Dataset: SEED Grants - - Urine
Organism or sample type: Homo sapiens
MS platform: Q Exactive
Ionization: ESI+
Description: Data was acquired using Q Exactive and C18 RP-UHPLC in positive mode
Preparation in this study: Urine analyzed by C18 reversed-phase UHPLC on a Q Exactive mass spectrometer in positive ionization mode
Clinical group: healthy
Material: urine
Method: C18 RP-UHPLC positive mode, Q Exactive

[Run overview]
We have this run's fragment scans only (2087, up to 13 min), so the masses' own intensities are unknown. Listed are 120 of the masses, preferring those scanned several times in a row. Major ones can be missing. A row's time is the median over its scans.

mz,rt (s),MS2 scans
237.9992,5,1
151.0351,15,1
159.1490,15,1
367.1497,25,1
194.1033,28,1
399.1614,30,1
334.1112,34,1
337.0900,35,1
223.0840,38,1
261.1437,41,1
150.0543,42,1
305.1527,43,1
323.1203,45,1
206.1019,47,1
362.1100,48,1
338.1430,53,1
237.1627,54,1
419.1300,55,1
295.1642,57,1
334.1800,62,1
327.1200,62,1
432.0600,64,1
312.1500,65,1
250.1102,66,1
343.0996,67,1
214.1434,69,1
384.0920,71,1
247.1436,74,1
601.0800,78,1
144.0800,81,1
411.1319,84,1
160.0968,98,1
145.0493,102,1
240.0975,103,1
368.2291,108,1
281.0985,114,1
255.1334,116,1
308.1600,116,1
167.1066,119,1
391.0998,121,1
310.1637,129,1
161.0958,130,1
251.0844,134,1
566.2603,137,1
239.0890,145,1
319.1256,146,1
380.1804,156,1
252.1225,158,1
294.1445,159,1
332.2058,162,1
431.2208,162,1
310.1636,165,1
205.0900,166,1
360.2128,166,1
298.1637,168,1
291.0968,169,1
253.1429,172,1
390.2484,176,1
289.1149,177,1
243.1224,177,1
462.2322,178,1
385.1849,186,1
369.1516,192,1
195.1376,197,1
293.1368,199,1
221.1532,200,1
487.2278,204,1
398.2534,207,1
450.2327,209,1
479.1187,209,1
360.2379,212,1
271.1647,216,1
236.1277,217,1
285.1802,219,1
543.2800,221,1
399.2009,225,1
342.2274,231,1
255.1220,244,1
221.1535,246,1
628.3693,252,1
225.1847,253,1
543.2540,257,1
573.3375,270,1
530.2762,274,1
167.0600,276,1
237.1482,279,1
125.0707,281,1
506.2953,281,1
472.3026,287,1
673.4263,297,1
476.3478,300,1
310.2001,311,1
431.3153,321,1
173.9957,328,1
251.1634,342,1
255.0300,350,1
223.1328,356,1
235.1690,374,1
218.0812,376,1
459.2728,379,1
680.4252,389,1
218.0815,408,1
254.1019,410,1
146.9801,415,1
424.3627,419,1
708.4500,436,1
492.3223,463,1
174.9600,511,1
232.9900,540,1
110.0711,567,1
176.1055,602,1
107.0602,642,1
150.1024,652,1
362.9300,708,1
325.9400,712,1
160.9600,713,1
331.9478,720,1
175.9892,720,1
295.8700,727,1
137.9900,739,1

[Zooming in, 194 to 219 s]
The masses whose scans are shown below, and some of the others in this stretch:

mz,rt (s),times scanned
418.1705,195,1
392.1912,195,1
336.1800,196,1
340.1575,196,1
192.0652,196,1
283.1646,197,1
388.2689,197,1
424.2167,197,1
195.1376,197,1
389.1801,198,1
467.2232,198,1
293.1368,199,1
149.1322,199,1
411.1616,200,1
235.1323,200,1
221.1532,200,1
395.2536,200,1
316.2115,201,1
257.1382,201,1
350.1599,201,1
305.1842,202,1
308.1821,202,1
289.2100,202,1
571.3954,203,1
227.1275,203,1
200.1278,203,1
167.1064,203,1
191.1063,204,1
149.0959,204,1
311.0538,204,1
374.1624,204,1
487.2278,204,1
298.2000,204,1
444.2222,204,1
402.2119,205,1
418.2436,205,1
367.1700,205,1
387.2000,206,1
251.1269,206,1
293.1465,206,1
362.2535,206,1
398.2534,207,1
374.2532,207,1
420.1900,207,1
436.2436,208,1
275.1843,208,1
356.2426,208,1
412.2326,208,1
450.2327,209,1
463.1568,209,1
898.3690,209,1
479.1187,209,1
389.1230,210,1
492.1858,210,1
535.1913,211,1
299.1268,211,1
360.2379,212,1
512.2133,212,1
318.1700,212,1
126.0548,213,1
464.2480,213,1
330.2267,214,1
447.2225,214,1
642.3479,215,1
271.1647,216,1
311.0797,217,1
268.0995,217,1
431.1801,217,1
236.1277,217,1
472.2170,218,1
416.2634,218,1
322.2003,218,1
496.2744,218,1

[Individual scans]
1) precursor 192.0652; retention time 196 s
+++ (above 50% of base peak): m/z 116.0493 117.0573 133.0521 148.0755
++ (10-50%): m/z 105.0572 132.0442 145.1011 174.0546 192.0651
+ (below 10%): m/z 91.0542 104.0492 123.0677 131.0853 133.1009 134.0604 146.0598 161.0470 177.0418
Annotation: C10H10NO3+; most likely C10H9NO3 as [M+H]+. No structure assigned. Class: Indoles and derivatives.
Possible structures for C10H9NO3 [M+H]+ (probability): 0.43 1-Methoxyindole-3-carboxylic acid, COn1cc(C(=O)O)c2ccccc21 | 0.03 2-methoxyindole-1-carboxylic acid, COc1cc2ccccc2n1C(=O)O | 0.54 other
Peak formulas, by exact mass: 192.0651 C10H10NO3+ precursor | 174.0546 C10H8NO2+ | 148.0755 C9H10NO+ | 146.0598 C9H8NO+ | 134.0604 C8H8NO+ | 133.0521 C8H7NO+• | 132.0442 C8H6NO+ | 117.0573 C8H7N+• | 116.0493 C8H6N+ | 105.0572 C7H7N+• | 104.0492 C7H6N+ | 91.0542 C7H7+

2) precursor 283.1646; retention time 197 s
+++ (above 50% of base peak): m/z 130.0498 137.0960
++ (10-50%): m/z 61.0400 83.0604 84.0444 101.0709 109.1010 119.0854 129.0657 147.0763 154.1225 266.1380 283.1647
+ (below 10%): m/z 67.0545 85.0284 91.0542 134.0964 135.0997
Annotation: Composition C14H23N2O4+; not identified further.
Peak formulas, by exact mass: 283.1647 C14H23N2O4+ precursor | 266.1380 C14H20NO4+ | 154.1225 C9H16NO+ | 147.0763 C5H11N2O3+ | 137.0960 C9H13O+ | 134.0964 C9H12N+ | 130.0498 C5H8NO3+ | 129.0657 C5H9N2O2+ | 119.0854 C9H11+ | 109.1010 C8H13+ | 101.0709 C4H9N2O+ | 91.0542 C7H7+ | 85.0284 C4H5O2+ | 84.0444 C4H6NO+ | 83.0604 C4H7N2+ | 67.0545 C5H7+

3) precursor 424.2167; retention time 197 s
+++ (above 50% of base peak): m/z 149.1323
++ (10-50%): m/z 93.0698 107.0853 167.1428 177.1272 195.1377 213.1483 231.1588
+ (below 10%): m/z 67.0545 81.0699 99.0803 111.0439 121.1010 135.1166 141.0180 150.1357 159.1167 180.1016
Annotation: C18H34NO10+; most likely C18H30O10 as [M+NH4]+. No structure assigned.
Peak formulas, by exact mass: 231.1588 C12H23O4+ | 213.1483 C12H21O3+ | 195.1377 C12H19O2+ | 180.1016 C10H14NO2+ | 177.1272 C12H17O+ | 167.1428 C11H19O+ | 159.1167 C12H15+ | 149.1323 C11H17+ | 141.0180 C6H5O4+ | 135.1166 C10H15+ | 121.1010 C9H13+ | 111.0439 C6H7O2+ | 107.0853 C8H11+ | 99.0803 C6H11O+ | 93.0698 C7H9+ | 81.0699 C6H9+ | 67.0545 C5H7+

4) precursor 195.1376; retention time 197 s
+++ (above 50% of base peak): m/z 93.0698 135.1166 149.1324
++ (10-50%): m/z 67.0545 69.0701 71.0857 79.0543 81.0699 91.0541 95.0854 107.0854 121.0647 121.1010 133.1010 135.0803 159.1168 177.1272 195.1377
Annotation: Composition C12H19O2+; not identified further.
Peak formulas, by exact mass: 195.1377 C12H19O2+ precursor | 177.1272 C12H17O+ | 159.1168 C12H15+ | 149.1324 C11H17+ | 135.1166 C10H15+ | 135.0803 C9H11O+ | 133.1010 C10H13+ | 121.1010 C9H13+ | 121.0647 C8H9O+ | 107.0854 C8H11+ | 95.0854 C7H11+ | 93.0698 C7H9+ | 91.0541 C7H7+ | 81.0699 C6H9+ | 79.0543 C6H7+ | 71.0857 C5H11+ | 69.0701 C5H9+ | 67.0545 C5H7+

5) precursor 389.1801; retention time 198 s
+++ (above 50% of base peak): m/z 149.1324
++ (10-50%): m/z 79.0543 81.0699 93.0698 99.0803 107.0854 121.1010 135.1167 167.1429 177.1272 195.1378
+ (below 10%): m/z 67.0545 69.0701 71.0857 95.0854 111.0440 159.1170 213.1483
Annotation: Elutes with scan 3, and together they fit one molecule, C18H30O10, as [M+NH4]+ there and [M+H-H2O]+ here. So this ion is probably C18H29O9+.
Peak formulas, by exact mass: 213.1483 C12H21O3+ | 195.1378 C12H19O2+ | 177.1272 C12H17O+ | 167.1429 C11H19O+ | 159.1170 C12H15+ | 149.1324 C11H17+ | 135.1167 C10H15+ | 121.1010 C9H13+ | 111.0440 C6H7O2+ | 107.0854 C8H11+ | 99.0803 C6H11O+ | 95.0854 C7H11+ | 93.0698 C7H9+ | 81.0699 C6H9+ | 79.0543 C6H7+ | 71.0857 C5H11+ | 69.0701 C5H9+ | 67.0545 C5H7+

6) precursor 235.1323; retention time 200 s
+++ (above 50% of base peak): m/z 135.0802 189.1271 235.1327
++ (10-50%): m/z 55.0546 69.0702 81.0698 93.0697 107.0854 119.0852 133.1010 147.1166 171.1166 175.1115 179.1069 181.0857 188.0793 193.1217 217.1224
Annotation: Composition C14H19O3+; not identified further.
Peak formulas, by exact mass: 235.1327 C14H19O3+ precursor | 217.1224 C14H17O2+ | 193.1217 C12H17O2+ | 189.1271 C13H17O+ | 181.0857 C10H13O3+ | 179.1069 C11H15O2+ | 175.1115 C12H15O+ | 171.1166 C13H15+ | 147.1166 C11H15+ | 135.0802 C9H11O+ | 133.1010 C10H13+ | 119.0852 C9H11+ | 107.0854 C8H11+ | 93.0697 C7H9+ | 81.0698 C6H9+ | 69.0702 C5H9+ | 55.0546 C4H7+

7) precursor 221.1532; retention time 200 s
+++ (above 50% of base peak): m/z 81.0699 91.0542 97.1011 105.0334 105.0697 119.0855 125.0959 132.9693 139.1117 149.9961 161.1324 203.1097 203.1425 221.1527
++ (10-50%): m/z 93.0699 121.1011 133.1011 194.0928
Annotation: Composition C14H21O2+; not identified further.
Peak formulas, by exact mass: 221.1527 C14H21O2+ precursor | 203.1425 C14H19O+ | 161.1324 C12H17+ | 139.1117 C9H15O+ | 133.1011 C10H13+ | 125.0959 C8H13O+ | 121.1011 C9H13+ | 119.0855 C9H11+ | 105.0697 C8H9+ | 105.0334 C7H5O+ | 97.1011 C7H13+ | 93.0699 C7H9+ | 91.0542 C7H7+ | 81.0699 C6H9+

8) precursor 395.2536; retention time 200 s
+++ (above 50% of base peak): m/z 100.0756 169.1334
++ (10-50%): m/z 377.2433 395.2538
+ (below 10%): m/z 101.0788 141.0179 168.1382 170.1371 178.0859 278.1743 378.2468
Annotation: Ion formula probably C21H35N2O5+.
Peak formulas, by exact mass: 395.2538 C21H35N2O5+ precursor | 377.2433 C21H33N2O4+ | 278.1743 C16H24NO3+ | 169.1334 C9H17N2O+ | 100.0756 C5H10NO+

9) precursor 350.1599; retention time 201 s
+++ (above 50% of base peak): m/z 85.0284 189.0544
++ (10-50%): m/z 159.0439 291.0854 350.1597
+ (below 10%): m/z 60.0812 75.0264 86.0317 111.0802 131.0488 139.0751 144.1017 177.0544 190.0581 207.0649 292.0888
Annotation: Composition C18H24NO6+; not identified further.
Peak formulas, by exact mass: 350.1597 C18H24NO6+ precursor | 291.0854 C15H15O6+ | 207.0649 C11H11O4+ | 189.0544 C11H9O3+ | 177.0544 C10H9O3+ | 159.0439 C10H7O2+ | 85.0284 C4H5O2+

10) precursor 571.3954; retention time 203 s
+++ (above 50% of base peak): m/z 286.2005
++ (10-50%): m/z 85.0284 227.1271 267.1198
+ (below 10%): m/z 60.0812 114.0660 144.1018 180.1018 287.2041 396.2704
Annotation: Composition C30H55N2O8+; not identified further.
Peak formulas, by exact mass: 286.2005 C15H28NO4+ | 227.1271 C12H19O4+ | 180.1018 C10H14NO2+ | 85.0284 C4H5O2+ | 60.0812 C3H10N+

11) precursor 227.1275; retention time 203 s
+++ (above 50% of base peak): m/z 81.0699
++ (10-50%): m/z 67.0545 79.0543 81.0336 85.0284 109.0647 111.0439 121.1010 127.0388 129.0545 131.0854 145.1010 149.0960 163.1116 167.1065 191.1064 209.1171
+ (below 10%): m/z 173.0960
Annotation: Composition C12H19O4+; not identified further.
Peak formulas, by exact mass: 209.1171 C12H17O3+ | 191.1064 C12H15O2+ | 173.0960 C12H13O+ | 167.1065 C10H15O2+ | 163.1116 C11H15O+ | 149.0960 C10H13O+ | 145.1010 C11H13+ | 131.0854 C10H11+ | 129.0545 C6H9O3+ | 127.0388 C6H7O3+ | 121.1010 C9H13+ | 111.0439 C6H7O2+ | 109.0647 C7H9O+ | 85.0284 C4H5O2+ | 81.0699 C6H9+ | 81.0336 C5H5O+ | 79.0543 C6H7+ | 67.0545 C5H7+

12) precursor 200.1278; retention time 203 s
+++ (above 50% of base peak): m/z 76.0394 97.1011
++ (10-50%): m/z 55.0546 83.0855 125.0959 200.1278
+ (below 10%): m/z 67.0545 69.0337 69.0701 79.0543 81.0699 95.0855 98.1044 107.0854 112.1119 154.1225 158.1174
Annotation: Level 3: related to the [M+H-H2O]+ ion of 3-hydroxynonanoyl glycine, CCCCCCC(O)CC(=O)NCC(=O)O, with -CH2 (-14.0157 Da). That gives C10H18NO3+. The formula is firmer than the structure.
Peak formulas, by exact mass: 200.1278 C10H18NO3+ precursor | 154.1225 C9H16NO+ | 125.0959 C8H13O+ | 107.0854 C8H11+ | 97.1011 C7H13+ | 95.0855 C7H11+ | 83.0855 C6H11+ | 81.0699 C6H9+ | 79.0543 C6H7+ | 76.0394 C2H6NO2+ | 69.0701 C5H9+ | 69.0337 C4H5O+ | 67.0545 C5H7+ | 55.0546 C4H7+

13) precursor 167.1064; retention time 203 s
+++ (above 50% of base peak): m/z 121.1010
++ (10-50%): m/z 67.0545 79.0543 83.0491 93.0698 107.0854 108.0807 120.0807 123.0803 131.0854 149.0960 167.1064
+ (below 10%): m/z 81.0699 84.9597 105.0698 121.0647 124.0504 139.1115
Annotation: The ion is best explained as C10H15O2+.
Peak formulas, by exact mass: 167.1064 C10H15O2+ precursor | 149.0960 C10H13O+ | 139.1115 C9H15O+ | 131.0854 C10H11+ | 123.0803 C8H11O+ | 121.1010 C9H13+ | 121.0647 C8H9O+ | 107.0854 C8H11+ | 105.0698 C8H9+ | 93.0698 C7H9+ | 83.0491 C5H7O+ | 81.0699 C6H9+ | 79.0543 C6H7+ | 67.0545 C5H7+

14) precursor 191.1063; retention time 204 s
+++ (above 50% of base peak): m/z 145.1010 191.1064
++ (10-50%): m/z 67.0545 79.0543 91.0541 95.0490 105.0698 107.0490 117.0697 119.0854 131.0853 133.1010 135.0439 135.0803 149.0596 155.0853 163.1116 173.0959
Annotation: Composition C12H15O2+; not identified further.
Peak formulas, by exact mass: 191.1064 C12H15O2+ precursor | 173.0959 C12H13O+ | 163.1116 C11H15O+ | 155.0853 C12H11+ | 149.0596 C9H9O2+ | 145.1010 C11H13+ | 135.0803 C9H11O+ | 135.0439 C8H7O2+ | 133.1010 C10H13+ | 131.0853 C10H11+ | 119.0854 C9H11+ | 117.0697 C9H9+ | 107.0490 C7H7O+ | 105.0698 C8H9+ | 95.0490 C6H7O+ | 91.0541 C7H7+ | 79.0543 C6H7+ | 67.0545 C5H7+

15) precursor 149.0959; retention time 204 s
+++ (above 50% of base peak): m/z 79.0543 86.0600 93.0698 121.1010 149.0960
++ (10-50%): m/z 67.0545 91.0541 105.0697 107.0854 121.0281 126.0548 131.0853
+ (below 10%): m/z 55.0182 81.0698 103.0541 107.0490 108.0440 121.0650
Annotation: Composition C10H13O+; not identified further.
Peak formulas, by exact mass: 149.0960 C10H13O+ precursor | 131.0853 C10H11+ | 121.1010 C9H13+ | 121.0650 C8H9O+ | 107.0854 C8H11+ | 107.0490 C7H7O+ | 105.0697 C8H9+ | 103.0541 C8H7+ | 93.0698 C7H9+ | 91.0541 C7H7+ | 81.0698 C6H9+ | 79.0543 C6H7+ | 67.0545 C5H7+ | 55.0182 C3H3O+

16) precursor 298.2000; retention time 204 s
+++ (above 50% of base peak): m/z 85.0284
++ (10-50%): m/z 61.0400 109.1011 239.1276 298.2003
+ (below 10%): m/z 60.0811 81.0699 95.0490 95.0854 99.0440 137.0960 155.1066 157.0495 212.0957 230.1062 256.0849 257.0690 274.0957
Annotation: Fragments are those of a acylcarnitine. Mass fits CAR 9:2, C16H27NO4, as [M+H]+.
Peak formulas, by exact mass: 298.2003 C16H28NO4+ precursor | 239.1276 C13H19O4+ | 157.0495 C7H9O4+ | 137.0960 C9H13O+ | 109.1011 C8H13+ | 85.0284 C4H5O2+ | 81.0699 C6H9+ | 60.0811 C3H10N+

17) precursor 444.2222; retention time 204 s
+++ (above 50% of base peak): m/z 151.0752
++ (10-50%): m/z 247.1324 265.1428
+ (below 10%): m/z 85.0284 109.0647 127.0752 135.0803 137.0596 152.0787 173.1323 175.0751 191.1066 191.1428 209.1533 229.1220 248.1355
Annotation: Level 3: related to the [M+NH4]+ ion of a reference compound, COc1c(CCC(=O)O)cccc1OC1OC(CO)C(O)C(O)C1O, with +C5H8 (+68.0626 Da). Formula C21H30O9, [M+NH4]+. The scaffold is a hypothesis.
Peak formulas, by exact mass: 265.1428 C15H21O4+ | 247.1324 C15H19O3+ | 151.0752 C9H11O2+ | 137.0596 C8H9O2+ | 109.0647 C7H9O+ | 85.0284 C4H5O2+

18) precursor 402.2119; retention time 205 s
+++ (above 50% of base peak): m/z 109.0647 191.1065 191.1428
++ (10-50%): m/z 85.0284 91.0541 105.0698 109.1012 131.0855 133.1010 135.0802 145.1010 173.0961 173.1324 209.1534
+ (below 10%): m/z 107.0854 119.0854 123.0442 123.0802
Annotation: C19H32NO8+; most likely C19H28O8 as [M+NH4]+. No structure assigned.
Peak formulas, by exact mass: 209.1534 C13H21O2+ | 191.1428 C13H19O+ | 191.1065 C12H15O2+ | 173.1324 C13H17+ | 173.0961 C12H13O+ | 145.1010 C11H13+ | 135.0802 C9H11O+ | 133.1010 C10H13+ | 131.0855 C10H11+ | 123.0802 C8H11O+ | 123.0442 C7H7O2+ | 119.0854 C9H11+ | 109.1012 C8H13+ | 109.0647 C7H9O+ | 107.0854 C8H11+ | 105.0698 C8H9+ | 91.0541 C7H7+ | 85.0284 C4H5O2+

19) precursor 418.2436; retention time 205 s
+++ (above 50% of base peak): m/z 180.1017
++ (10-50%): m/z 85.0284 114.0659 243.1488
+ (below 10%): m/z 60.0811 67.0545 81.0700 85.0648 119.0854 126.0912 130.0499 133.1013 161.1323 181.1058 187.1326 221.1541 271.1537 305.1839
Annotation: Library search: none. Candidate ion formulas, none certain: C21H32N5O4+, score 0.09. Low-mass fragments fit 114.0659 C4H8N3O+, 85.0284 C4H5O2+, 81.0700 C6H9+, 60.0811 C3H10N+. Commonly read as 85.0284 (the acylcarnitine marker), though other structures fit.

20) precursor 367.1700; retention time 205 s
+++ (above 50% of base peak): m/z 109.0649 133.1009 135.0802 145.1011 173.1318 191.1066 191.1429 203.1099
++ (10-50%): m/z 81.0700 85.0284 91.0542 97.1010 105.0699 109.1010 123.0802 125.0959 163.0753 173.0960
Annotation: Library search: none. Candidate ion formulas, none certain: C14H27N2O9+, score 0.70; C26H23O2+, score 0.10. If C14H27N2O9+: assigned ions: 191.1429 C13H19O+, 191.1066 C12H15O2+, 173.1318 C13H17+, 173.0960 C12H13O+, 163.0753 C10H11O2+, 145.1011 C11H13+, 135.0802 C9H11O+, 133.1009 C10H13+, 125.0959 C8H13O+, 123.0802 C8H11O+, 109.1010 C8H13+, 109.0649 C7H9O+, 105.0699 C8H9+, 97.1010 C7H13+, 91.0542 C7H7+, 85.0284 C4H5O2+, 81.0700 C6H9+.

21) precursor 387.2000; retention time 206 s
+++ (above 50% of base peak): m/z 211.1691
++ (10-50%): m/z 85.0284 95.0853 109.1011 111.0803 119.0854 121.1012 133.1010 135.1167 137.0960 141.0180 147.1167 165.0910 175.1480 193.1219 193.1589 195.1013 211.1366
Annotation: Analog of 2-Cyclohexen-1-one, 3-[3-(beta-D-glucopyranosyloxy)butyl]-2,4,4-trimethyl- (CC(CC=C1C(C)C(=O)CCC1(C)C)OC1OC(CO)C(O)C(O)C1O); mass difference +13.9793, +O -H2. That gives C19H30O8 ([M+H]+). The formula is firmer than the structure.
Peak formulas, by exact mass: 211.1691 C13H23O2+ | 193.1589 C13H21O+ | 175.1480 C13H19+ | 165.0910 C10H13O2+ | 147.1167 C11H15+ | 141.0180 C6H5O4+ | 137.0960 C9H13O+ | 135.1167 C10H15+ | 133.1010 C10H13+ | 121.1012 C9H13+ | 119.0854 C9H11+ | 111.0803 C7H11O+ | 109.1011 C8H13+ | 95.0853 C7H11+ | 85.0284 C4H5O2+

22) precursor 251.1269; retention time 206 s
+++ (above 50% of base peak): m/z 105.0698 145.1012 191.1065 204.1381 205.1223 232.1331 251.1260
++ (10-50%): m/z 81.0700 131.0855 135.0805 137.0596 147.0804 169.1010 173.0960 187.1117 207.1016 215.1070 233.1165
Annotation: Composition C14H19O4+; not identified further.
Peak formulas, by exact mass: 251.1260 C14H19O4+ precursor | 233.1165 C14H17O3+ | 215.1070 C14H15O2+ | 207.1016 C12H15O3+ | 205.1223 C13H17O2+ | 191.1065 C12H15O2+ | 187.1117 C13H15O+ | 173.0960 C12H13O+ | 169.1010 C13H13+ | 147.0804 C10H11O+ | 145.1012 C11H13+ | 137.0596 C8H9O2+ | 135.0805 C9H11O+ | 131.0855 C10H11+ | 105.0698 C8H9+ | 81.0700 C6H9+

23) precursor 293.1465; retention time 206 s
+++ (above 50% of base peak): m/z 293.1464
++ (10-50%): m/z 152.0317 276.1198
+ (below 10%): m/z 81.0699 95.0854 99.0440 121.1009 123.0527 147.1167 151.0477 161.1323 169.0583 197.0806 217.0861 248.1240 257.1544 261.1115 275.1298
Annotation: C13H22N2NaO4+; most likely C13H22N2O4 as [M+Na]+. No structure assigned. Class: Carboxylic acids and derivatives.
Peak formulas, by exact mass: 293.1464 C13H22N2NaO4+ precursor | 276.1198 C13H19NNaO4+ | 197.0806 C10H13O4+ | 169.0583 C5H10N2NaO3+ | 161.1323 C12H17+ | 152.0317 C5H7NNaO3+ | 151.0477 C5H8N2NaO2+ | 147.1167 C11H15+ | 123.0527 C4H8N2NaO+ | 121.1009 C9H13+ | 99.0440 C5H7O2+ | 95.0854 C7H11+ | 81.0699 C6H9+

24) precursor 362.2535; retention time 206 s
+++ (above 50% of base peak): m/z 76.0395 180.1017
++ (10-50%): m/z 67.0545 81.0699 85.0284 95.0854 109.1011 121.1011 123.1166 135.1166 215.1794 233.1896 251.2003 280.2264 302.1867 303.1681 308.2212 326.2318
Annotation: C18H36NO6+; most likely C18H35NO6 as [M+H]+. No structure assigned.
Possible structures for C18H35NO6 [M+H]+ (probability): 0.15 O=C(O)CNC(=O)CCCCCCCC(O)C(O)CCCCCCO (in silico) | 0.85 other
Peak formulas, by exact mass: 326.2318 C18H32NO4+ | 308.2212 C18H30NO3+ | 280.2264 C17H30NO2+ | 251.2003 C16H27O2+ | 233.1896 C16H25O+ | 215.1794 C16H23+ | 180.1017 C10H14NO2+ | 135.1166 C10H15+ | 123.1166 C9H15+ | 121.1011 C9H13+ | 109.1011 C8H13+ | 95.0854 C7H11+ | 85.0284 C4H5O2+ | 81.0699 C6H9+ | 76.0395 C2H6NO2+ | 67.0545 C5H7+

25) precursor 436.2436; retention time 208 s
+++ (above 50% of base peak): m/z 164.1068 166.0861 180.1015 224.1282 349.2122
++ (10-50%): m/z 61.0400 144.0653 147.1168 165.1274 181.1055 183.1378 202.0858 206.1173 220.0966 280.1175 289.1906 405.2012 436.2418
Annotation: Ion formula probably C22H34N3O6+.
Peak formulas, by exact mass: 436.2418 C22H34N3O6+ precursor | 405.2012 C21H29N2O6+ | 349.2122 C19H29N2O4+ | 289.1906 C17H25N2O2+ | 280.1175 C14H18NO5+ | 224.1282 C12H18NO3+ | 220.0966 C12H14NO3+ | 206.1173 C12H16NO2+ | 202.0858 C12H12NO2+ | 183.1378 C11H19O2+ | 180.1015 C10H14NO2+ | 166.0861 C9H12NO2+ | 165.1274 C11H17O+ | 164.1068 C10H14NO+ | 147.1168 C11H15+ | 144.0653 C6H10NO3+

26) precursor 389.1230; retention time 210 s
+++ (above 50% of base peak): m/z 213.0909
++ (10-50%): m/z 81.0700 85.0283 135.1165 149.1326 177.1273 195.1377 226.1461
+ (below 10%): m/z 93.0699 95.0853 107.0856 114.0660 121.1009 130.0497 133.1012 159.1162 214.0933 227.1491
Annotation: Ion formula probably C20H21O8+. The call may need more than this one scan.
Peak formulas, by exact mass: 213.0909 C14H13O2+ | 177.1273 C12H17O+ | 159.1162 C12H15+ | 135.1165 C10H15+ | 133.1012 C10H13+ | 121.1009 C9H13+ | 107.0856 C8H11+ | 95.0853 C7H11+ | 93.0699 C7H9+ | 85.0283 C4H5O2+ | 81.0700 C6H9+

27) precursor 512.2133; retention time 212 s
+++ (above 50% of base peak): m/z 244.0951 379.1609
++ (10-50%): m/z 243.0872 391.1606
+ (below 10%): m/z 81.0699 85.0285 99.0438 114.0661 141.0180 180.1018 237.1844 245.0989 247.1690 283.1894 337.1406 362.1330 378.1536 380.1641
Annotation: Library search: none. No confident formula.

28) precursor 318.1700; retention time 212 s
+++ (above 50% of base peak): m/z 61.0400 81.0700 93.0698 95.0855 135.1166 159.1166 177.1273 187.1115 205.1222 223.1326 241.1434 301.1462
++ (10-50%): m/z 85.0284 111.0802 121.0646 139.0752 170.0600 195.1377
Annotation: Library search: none. Candidate ion formulas, none certain: C18H24NO4+, score 0.89. If C18H24NO4+: peaks explained: 241.1434 C13H21O4+, 223.1326 C13H19O3+, 205.1222 C13H17O2+, 195.1377 C12H19O2+, 187.1115 C13H15O+, 177.1273 C12H17O+, 170.0600 C11H8NO+, 159.1166 C12H15+, 139.0752 C8H11O2+, 135.1166 C10H15+, 121.0646 C8H9O+, 111.0802 C7H11O+, 95.0855 C7H11+, 93.0698 C7H9+, 85.0284 C4H5O2+, 81.0700 C6H9+.

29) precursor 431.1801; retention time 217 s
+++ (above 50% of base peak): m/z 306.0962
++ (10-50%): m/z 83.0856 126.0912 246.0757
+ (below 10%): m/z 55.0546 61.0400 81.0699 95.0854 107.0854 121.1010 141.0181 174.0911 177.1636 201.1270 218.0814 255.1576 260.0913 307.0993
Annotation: C22H27N2O7+; most likely C22H26N2O7 as [M+H]+. No structure assigned.
Peak formulas, by exact mass: 306.0962 C15H16NO6+ | 246.0757 C13H12NO4+ | 177.1636 C13H21+ | 174.0911 C11H12NO+ | 126.0912 C7H12NO+ | 121.1010 C9H13+ | 95.0854 C7H11+ | 83.0856 C6H11+ | 55.0546 C4H7+

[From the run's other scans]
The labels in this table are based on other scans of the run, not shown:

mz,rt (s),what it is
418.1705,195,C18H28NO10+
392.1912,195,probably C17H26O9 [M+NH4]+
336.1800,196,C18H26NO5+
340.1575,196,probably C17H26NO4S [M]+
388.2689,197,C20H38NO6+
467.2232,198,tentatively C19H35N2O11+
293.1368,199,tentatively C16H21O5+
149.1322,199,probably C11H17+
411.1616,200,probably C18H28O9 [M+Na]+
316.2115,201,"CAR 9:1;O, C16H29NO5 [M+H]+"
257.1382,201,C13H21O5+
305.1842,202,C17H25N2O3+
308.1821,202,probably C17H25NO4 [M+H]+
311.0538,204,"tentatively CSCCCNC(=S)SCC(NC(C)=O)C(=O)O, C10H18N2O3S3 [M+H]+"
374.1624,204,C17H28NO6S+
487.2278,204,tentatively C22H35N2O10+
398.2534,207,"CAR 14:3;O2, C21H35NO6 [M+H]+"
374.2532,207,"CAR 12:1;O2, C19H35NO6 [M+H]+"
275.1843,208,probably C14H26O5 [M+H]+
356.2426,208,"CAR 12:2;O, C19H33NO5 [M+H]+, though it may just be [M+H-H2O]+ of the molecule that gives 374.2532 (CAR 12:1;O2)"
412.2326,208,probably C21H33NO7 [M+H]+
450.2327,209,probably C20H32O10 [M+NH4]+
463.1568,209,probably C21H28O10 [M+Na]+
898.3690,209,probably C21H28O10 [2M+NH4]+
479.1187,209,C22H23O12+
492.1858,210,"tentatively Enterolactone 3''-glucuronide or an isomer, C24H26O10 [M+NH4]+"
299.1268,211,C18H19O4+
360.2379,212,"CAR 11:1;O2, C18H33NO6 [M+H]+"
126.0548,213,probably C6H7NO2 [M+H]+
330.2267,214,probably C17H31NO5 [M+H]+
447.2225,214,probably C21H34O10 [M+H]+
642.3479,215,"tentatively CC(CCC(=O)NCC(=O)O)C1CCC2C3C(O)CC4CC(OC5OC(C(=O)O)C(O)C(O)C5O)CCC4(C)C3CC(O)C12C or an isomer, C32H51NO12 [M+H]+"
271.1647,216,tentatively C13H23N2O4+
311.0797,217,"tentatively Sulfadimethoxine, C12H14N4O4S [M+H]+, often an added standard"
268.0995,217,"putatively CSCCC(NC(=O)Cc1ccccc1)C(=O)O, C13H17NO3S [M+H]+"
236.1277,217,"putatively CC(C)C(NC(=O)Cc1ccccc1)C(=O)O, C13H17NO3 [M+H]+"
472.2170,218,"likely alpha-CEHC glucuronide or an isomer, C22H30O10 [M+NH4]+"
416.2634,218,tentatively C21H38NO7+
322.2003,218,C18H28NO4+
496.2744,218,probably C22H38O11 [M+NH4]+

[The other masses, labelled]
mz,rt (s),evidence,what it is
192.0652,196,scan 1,probably C10H9NO3 [M+H]+
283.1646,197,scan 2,C14H23N2O4+
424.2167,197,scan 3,probably C18H30O10 [M+NH4]+
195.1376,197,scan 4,C12H19O2+
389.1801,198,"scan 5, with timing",probably [M+H-H2O]+ of the molecule that gives 424.2167 (C18H30O10)
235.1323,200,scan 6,C14H19O3+
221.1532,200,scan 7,C14H21O2+
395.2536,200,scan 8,tentatively C21H35N2O5+
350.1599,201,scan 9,C18H24NO6+
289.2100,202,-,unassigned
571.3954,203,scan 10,C30H55N2O8+
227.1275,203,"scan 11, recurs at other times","C12H19O4+ (perhaps background, or a peak's tail)"
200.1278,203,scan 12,C10H18NO3+
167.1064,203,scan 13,C10H15O2+
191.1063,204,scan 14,C12H15O2+
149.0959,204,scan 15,C10H13O+
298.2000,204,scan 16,"CAR 9:2, C16H27NO4 [M+H]+"
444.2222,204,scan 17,probably C21H30O9 [M+NH4]+
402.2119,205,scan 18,probably C19H28O8 [M+NH4]+
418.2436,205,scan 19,unassigned
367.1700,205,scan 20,unassigned
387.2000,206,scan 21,probably C19H30O8 [M+H]+
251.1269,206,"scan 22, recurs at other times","C14H19O4+ (perhaps background, or a peak's tail)"
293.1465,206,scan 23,probably C13H22N2O4 [M+Na]+
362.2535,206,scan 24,probably C18H35NO6 [M+H]+
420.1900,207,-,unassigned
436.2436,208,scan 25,tentatively C22H34N3O6+
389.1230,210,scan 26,tentatively C20H21O8+
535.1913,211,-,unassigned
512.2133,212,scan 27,unassigned
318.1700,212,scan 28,unassigned
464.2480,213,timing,probably [M+NH4]+ of the molecule that gives 447.2225 (C21H34O10)
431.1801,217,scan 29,probably C22H26N2O7 [M+H]+

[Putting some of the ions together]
- At 197 s, 2 masses probably come from one molecule, C18H30O10: 424.2167 [M+NH4]+ and 389.1801 [M+H-H2O]+.
- At 214 s, 2 masses probably come from one molecule, C21H34O10: 447.2225 [M+H]+ and 464.2480 [M+NH4]+.